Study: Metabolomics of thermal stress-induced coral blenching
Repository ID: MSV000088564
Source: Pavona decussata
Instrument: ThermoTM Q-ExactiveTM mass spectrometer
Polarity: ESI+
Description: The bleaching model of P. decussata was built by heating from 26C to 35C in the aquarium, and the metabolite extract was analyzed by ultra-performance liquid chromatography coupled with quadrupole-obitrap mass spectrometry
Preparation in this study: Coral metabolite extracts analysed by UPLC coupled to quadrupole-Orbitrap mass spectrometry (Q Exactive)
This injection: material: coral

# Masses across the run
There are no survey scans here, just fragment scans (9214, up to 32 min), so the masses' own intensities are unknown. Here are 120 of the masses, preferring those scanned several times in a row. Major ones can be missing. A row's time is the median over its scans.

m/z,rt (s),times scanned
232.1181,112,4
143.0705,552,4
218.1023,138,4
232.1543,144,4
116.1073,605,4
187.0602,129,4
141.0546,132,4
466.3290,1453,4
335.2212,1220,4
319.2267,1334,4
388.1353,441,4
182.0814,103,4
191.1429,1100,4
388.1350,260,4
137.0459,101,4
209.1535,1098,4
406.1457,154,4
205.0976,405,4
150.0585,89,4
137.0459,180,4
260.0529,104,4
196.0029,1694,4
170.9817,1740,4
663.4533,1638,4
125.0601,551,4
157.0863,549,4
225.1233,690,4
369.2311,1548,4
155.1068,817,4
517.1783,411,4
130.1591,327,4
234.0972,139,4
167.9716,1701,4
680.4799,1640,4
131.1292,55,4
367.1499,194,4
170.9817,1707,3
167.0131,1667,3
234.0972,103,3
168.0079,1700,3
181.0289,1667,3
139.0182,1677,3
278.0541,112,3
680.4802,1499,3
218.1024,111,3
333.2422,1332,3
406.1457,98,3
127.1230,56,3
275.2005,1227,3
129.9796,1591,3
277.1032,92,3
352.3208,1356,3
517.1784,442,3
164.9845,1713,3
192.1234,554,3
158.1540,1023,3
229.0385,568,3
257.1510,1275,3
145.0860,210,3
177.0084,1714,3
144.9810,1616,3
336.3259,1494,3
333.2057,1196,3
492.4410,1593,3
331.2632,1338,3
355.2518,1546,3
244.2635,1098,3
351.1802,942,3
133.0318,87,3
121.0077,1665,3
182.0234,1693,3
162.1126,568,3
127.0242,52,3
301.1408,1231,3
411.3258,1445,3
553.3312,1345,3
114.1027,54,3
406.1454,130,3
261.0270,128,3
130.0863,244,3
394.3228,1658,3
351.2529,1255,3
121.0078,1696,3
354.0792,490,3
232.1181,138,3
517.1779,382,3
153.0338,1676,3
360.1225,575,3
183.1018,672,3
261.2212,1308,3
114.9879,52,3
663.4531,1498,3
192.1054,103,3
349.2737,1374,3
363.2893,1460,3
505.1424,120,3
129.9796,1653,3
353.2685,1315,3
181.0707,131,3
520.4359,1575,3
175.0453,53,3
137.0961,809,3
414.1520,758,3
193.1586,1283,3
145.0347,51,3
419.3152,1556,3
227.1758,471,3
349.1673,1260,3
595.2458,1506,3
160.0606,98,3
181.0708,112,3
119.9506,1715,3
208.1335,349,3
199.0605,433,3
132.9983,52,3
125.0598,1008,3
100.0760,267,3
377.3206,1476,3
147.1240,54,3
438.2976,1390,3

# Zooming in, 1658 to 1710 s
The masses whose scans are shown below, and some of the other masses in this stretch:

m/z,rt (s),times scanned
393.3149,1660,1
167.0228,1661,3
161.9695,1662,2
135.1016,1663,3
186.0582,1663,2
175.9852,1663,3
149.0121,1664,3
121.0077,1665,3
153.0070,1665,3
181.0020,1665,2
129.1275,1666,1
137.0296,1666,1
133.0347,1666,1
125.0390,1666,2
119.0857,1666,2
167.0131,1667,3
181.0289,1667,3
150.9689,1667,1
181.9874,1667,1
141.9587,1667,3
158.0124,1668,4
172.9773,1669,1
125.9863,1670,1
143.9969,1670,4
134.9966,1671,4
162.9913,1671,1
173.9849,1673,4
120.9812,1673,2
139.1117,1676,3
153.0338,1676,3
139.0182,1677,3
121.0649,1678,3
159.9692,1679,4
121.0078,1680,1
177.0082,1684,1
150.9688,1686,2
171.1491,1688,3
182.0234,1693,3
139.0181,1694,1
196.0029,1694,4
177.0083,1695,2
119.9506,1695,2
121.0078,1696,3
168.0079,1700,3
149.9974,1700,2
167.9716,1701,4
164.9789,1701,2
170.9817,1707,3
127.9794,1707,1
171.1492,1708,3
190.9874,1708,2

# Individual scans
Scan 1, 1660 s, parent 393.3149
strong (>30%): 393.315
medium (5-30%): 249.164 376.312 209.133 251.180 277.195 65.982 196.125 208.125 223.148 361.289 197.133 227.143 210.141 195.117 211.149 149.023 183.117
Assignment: Composition C28H41O+; not identified further.
Annotated peaks: m/z 393.315 C28H41O+ precursor | m/z 376.312 C28H40+• | m/z 361.289 C27H37+ loss of CH4O | m/z 277.195 C21H25+ loss of C7H16O | m/z 251.180 C19H23+ loss of C9H18O | m/z 249.164 C19H21+ loss of C9H20O | m/z 227.143 C16H19O+ loss of C12H22 | m/z 223.148 C17H19+ loss of C11H22O | m/z 211.149 C16H19+ loss of C12H22O | m/z 210.141 C16H18+• | m/z 209.133 C16H17+ loss of C12H24O | m/z 208.125 C16H16+• | m/z 197.133 C15H17+ loss of C13H24O | m/z 196.125 C15H16+• | m/z 195.117 C15H15+ loss of C13H26O | m/z 183.117 C14H15+

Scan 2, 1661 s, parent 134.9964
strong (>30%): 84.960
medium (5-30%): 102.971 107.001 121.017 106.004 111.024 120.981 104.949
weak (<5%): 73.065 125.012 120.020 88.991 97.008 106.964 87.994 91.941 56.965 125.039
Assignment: Likely inorganic or metal-containing ion.

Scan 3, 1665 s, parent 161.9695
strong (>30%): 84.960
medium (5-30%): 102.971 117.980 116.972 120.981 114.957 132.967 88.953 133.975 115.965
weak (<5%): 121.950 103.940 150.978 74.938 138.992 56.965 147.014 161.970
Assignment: Likely inorganic or metal-containing ion.

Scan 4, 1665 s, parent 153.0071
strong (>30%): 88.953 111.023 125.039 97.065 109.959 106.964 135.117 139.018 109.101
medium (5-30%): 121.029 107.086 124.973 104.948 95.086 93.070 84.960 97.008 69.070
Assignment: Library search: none. No formula scored well.

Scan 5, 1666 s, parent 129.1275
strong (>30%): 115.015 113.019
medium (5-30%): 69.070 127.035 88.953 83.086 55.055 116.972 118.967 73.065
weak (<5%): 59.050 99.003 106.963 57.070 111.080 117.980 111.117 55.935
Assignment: C8H17O+; most likely C8H16O as [M+H]+. No structure assigned. Much of the strong signal is not assigned to this ion.

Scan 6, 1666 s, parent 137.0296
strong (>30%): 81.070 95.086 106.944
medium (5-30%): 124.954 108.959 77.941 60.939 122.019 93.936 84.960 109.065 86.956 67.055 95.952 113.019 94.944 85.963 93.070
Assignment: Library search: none. No formula scored well.

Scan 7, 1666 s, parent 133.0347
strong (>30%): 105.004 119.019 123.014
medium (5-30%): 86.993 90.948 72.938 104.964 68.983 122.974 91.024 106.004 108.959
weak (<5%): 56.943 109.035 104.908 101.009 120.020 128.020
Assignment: Likely magnesium adduct ion: MgC3H9O4+.

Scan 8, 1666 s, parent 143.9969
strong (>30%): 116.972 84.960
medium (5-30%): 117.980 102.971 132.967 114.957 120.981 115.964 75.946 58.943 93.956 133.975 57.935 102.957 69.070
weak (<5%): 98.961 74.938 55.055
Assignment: Likely inorganic or metal-containing ion.

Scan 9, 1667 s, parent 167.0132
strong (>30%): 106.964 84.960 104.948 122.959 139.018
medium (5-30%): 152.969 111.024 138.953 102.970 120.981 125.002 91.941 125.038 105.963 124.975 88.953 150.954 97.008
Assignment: Likely inorganic or metal-containing ion.

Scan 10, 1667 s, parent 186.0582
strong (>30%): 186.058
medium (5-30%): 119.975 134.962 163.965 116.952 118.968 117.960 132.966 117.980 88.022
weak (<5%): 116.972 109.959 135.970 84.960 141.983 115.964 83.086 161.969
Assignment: Likely inorganic or metal-containing ion.

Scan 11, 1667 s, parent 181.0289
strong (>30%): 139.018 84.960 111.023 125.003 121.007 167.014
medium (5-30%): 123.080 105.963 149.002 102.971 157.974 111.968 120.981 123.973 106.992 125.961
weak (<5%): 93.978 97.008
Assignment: Likely calcium adduct ion: CaC6H9N2O2+.

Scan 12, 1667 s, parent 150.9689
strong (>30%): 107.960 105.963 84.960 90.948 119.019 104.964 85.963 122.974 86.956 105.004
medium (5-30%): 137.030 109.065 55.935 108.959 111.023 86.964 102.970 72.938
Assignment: Likely inorganic or metal-containing ion. A better scan would help confirm this.

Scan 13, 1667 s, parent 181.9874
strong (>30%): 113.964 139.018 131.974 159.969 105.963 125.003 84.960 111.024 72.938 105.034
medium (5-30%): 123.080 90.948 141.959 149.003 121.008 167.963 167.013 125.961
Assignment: Likely inorganic or metal-containing ion.

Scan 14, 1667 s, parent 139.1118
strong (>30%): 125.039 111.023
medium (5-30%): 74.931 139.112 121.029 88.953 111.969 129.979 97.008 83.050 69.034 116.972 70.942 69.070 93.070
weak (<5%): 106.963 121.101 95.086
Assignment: Ion formula probably C9H15O+. Much of the strong signal is not assigned to this ion.

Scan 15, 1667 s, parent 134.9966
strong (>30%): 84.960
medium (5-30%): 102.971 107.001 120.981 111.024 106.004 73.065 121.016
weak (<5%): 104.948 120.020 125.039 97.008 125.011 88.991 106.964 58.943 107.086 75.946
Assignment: Likely metal adduct ion.

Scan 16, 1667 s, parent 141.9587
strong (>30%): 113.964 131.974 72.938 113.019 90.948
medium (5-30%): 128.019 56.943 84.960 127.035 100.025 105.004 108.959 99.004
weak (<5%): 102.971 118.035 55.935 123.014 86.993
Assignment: Likely inorganic or metal-containing ion.

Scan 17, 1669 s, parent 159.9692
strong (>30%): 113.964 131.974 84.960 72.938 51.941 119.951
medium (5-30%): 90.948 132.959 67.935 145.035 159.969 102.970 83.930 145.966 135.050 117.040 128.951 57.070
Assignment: Likely inorganic or metal-containing ion.

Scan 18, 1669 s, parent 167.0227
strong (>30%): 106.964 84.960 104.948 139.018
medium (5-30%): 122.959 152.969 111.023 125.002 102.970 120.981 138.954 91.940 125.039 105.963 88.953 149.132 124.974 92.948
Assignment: Likely inorganic or metal-containing ion.

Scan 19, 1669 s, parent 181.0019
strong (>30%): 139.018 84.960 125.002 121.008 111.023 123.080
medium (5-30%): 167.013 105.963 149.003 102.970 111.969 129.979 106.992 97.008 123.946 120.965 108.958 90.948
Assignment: Likely calcium adduct ion: CaC4H8NO3Na+.

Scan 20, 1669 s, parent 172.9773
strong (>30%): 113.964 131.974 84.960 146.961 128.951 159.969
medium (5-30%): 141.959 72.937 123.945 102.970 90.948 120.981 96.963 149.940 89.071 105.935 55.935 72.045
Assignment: Likely inorganic or metal-containing ion.

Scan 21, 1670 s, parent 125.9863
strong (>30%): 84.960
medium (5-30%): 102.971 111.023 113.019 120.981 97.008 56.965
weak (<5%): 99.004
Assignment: Likely calcium adduct ion: CaC3H4NO2+.

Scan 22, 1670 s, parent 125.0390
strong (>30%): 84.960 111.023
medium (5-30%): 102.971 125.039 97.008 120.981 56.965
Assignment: Likely inorganic or metal-containing ion. A better scan would help confirm this.

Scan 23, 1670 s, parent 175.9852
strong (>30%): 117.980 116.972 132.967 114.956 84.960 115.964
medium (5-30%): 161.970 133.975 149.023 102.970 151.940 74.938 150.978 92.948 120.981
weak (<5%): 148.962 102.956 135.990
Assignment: Likely inorganic or metal-containing ion.

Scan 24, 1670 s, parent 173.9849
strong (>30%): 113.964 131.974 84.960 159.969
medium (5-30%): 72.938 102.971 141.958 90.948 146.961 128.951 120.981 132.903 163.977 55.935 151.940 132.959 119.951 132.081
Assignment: Likely inorganic or metal-containing ion.

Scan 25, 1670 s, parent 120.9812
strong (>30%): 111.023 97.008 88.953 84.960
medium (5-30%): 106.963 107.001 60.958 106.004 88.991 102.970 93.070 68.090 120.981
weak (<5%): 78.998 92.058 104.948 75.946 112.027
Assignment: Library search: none. No formula scored well. Losses from the precursor: 2 H2O to 84.960.

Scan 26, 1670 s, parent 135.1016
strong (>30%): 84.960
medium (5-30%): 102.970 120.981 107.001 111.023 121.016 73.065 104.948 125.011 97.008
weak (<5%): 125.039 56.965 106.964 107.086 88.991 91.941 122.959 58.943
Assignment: C6H15O3+; most likely C6H14O3 as [M+H]+. No structure assigned. Much of the strong signal is not assigned to this ion.

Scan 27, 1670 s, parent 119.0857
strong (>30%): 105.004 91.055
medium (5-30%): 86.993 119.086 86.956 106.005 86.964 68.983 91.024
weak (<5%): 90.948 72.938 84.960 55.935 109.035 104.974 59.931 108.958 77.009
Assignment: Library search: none. No formula scored well. Losses from the precursor: C2H4 to 91.055. Small ions: 91.055 C7H7+.

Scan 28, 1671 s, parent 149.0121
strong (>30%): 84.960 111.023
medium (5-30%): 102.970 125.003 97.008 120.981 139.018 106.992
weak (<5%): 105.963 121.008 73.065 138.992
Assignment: Likely calcium adduct ion: CaC3H9O4+.

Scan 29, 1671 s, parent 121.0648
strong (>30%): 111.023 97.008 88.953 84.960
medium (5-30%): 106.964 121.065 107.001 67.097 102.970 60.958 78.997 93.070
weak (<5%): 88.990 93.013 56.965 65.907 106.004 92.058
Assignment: Ion formula probably C8H9O+. The call may need more than this one scan. Much of the strong signal is not assigned to this ion.

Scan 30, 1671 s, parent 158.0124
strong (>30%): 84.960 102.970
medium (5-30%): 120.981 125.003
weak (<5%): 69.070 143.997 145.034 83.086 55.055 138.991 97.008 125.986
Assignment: Likely calcium adduct ion: CaC4H8NO3+.

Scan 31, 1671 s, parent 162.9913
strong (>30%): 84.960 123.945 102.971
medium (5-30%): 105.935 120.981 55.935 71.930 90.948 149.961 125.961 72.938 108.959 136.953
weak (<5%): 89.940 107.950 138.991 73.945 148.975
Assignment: Likely inorganic or metal-containing ion.

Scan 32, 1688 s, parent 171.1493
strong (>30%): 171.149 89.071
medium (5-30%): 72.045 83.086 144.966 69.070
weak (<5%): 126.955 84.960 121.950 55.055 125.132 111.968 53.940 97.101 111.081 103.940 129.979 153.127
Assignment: C9H19N2O+; most likely C9H18N2O as [M+H]+. No structure assigned.
Annotated peaks: m/z 171.149 C9H19N2O+ precursor | m/z 89.071 C3H9N2O+ loss of C6H10 | m/z 83.086 C6H11+ loss of C3H8N2O | m/z 72.045 C3H6NO+ loss of C6H13N | m/z 69.070 C5H9+ loss of C4H10N2O | m/z 55.055 C4H7+ loss of C5H12N2O
Possible structures for C9H18N2O [M+H]+ (probability): 3-Cyclohexyl-1,1-dimethylurea, CN(C)C(=O)NC1CCCCC1, p=0.49 | something else, p=0.51

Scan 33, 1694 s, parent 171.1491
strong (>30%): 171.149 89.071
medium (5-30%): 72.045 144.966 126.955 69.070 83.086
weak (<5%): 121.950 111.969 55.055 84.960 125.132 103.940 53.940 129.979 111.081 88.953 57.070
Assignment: C9H19N2O+; most likely C9H18N2O as [M+H]+. No structure assigned.
Annotated peaks: m/z 171.149 C9H19N2O+ precursor | m/z 89.071 C3H9N2O+ loss of C6H10 | m/z 83.086 C6H11+ loss of C3H8N2O | m/z 72.045 C3H6NO+ loss of C6H13N | m/z 69.070 C5H9+ loss of C4H10N2O | m/z 55.055 C4H7+ loss of C5H12N2O

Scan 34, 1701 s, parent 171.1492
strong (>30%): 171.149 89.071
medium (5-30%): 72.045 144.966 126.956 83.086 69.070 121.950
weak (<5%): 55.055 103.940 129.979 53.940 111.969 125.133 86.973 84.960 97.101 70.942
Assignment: C9H19N2O+; most likely C9H18N2O as [M+H]+. No structure assigned.
Annotated peaks: m/z 171.149 C9H19N2O+ precursor | m/z 97.101 C7H13+ loss of C2H6N2O | m/z 89.071 C3H9N2O+ loss of C6H10 | m/z 83.086 C6H11+ loss of C3H8N2O | m/z 72.045 C3H6NO+ loss of C6H13N | m/z 69.070 C5H9+ loss of C4H10N2O | m/z 55.055 C4H7+ loss of C5H12N2O

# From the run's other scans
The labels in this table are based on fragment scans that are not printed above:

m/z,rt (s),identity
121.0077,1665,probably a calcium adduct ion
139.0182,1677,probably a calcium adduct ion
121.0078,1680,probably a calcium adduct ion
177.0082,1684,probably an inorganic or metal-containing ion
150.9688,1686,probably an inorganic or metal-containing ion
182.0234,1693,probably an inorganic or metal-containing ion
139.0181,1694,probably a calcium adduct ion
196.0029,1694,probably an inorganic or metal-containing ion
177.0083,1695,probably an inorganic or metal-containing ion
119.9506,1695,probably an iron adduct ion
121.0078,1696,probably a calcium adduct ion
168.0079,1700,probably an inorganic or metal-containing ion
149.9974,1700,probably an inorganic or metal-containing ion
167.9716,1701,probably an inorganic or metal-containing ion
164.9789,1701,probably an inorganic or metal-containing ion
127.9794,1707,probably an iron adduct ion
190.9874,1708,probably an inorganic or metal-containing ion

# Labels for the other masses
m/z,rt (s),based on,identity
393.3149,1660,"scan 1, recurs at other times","C28H41O+ (perhaps background, or a peak's tail)"
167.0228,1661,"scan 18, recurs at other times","probably an inorganic or metal-containing ion (perhaps background, or a peak's tail)"
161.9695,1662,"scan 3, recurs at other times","probably an inorganic or metal-containing ion (perhaps background, or a peak's tail)"
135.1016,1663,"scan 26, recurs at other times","probably C6H14O3 [M+H]+ (the spectrum may be mixed) (perhaps background, or a peak's tail)"
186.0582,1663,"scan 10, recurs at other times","probably an inorganic or metal-containing ion (perhaps background, or a peak's tail)"
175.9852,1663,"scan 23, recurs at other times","probably an inorganic or metal-containing ion (perhaps background, or a peak's tail)"
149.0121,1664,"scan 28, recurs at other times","probably a calcium adduct ion (perhaps background, or a peak's tail)"
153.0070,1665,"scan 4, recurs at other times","not assigned (perhaps background, or a peak's tail)"
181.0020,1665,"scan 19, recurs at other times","probably a calcium adduct ion (perhaps background, or a peak's tail)"
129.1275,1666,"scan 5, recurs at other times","probably C8H16O [M+H]+ (the spectrum may be mixed) (perhaps background, or a peak's tail)"
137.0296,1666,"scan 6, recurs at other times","not assigned (perhaps background, or a peak's tail)"
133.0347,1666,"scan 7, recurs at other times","probably a magnesium adduct ion (perhaps background, or a peak's tail)"
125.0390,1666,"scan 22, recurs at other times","probably an inorganic or metal-containing ion (perhaps background, or a peak's tail)"
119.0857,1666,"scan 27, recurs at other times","not assigned (perhaps background, or a peak's tail)"
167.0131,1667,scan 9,probably an inorganic or metal-containing ion
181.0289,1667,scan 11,probably a calcium adduct ion
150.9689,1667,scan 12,probably an inorganic or metal-containing ion
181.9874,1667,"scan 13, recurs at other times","probably an inorganic or metal-containing ion (perhaps background, or a peak's tail)"
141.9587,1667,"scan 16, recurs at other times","probably an inorganic or metal-containing ion (perhaps background, or a peak's tail)"
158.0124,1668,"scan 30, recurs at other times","probably a calcium adduct ion (perhaps background, or a peak's tail)"
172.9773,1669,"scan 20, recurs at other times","probably an inorganic or metal-containing ion (perhaps background, or a peak's tail)"
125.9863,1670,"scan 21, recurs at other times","probably a calcium adduct ion (perhaps background, or a peak's tail)"
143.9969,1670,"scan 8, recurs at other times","probably an inorganic or metal-containing ion (perhaps background, or a peak's tail)"
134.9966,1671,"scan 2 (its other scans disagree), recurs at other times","probably an inorganic or metal-containing ion (perhaps background, or a peak's tail)"
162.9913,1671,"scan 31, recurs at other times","probably an inorganic or metal-containing ion (perhaps background, or a peak's tail)"
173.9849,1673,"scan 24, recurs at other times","probably an inorganic or metal-containing ion (perhaps background, or a peak's tail)"
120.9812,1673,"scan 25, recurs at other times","not assigned (perhaps background, or a peak's tail)"
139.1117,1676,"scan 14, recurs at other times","tentatively C9H15O+ (the spectrum may be mixed) (perhaps background, or a peak's tail)"
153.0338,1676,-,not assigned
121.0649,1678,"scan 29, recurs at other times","tentatively C8H9O+ (the spectrum may be mixed) (perhaps background, or a peak's tail)"
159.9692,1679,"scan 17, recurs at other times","probably an inorganic or metal-containing ion (perhaps background, or a peak's tail)"
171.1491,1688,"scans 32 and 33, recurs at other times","probably C9H18N2O [M+H]+ (perhaps background, or a peak's tail)"
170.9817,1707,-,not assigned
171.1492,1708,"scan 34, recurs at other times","probably C9H18N2O [M+H]+ (perhaps background, or a peak's tail)"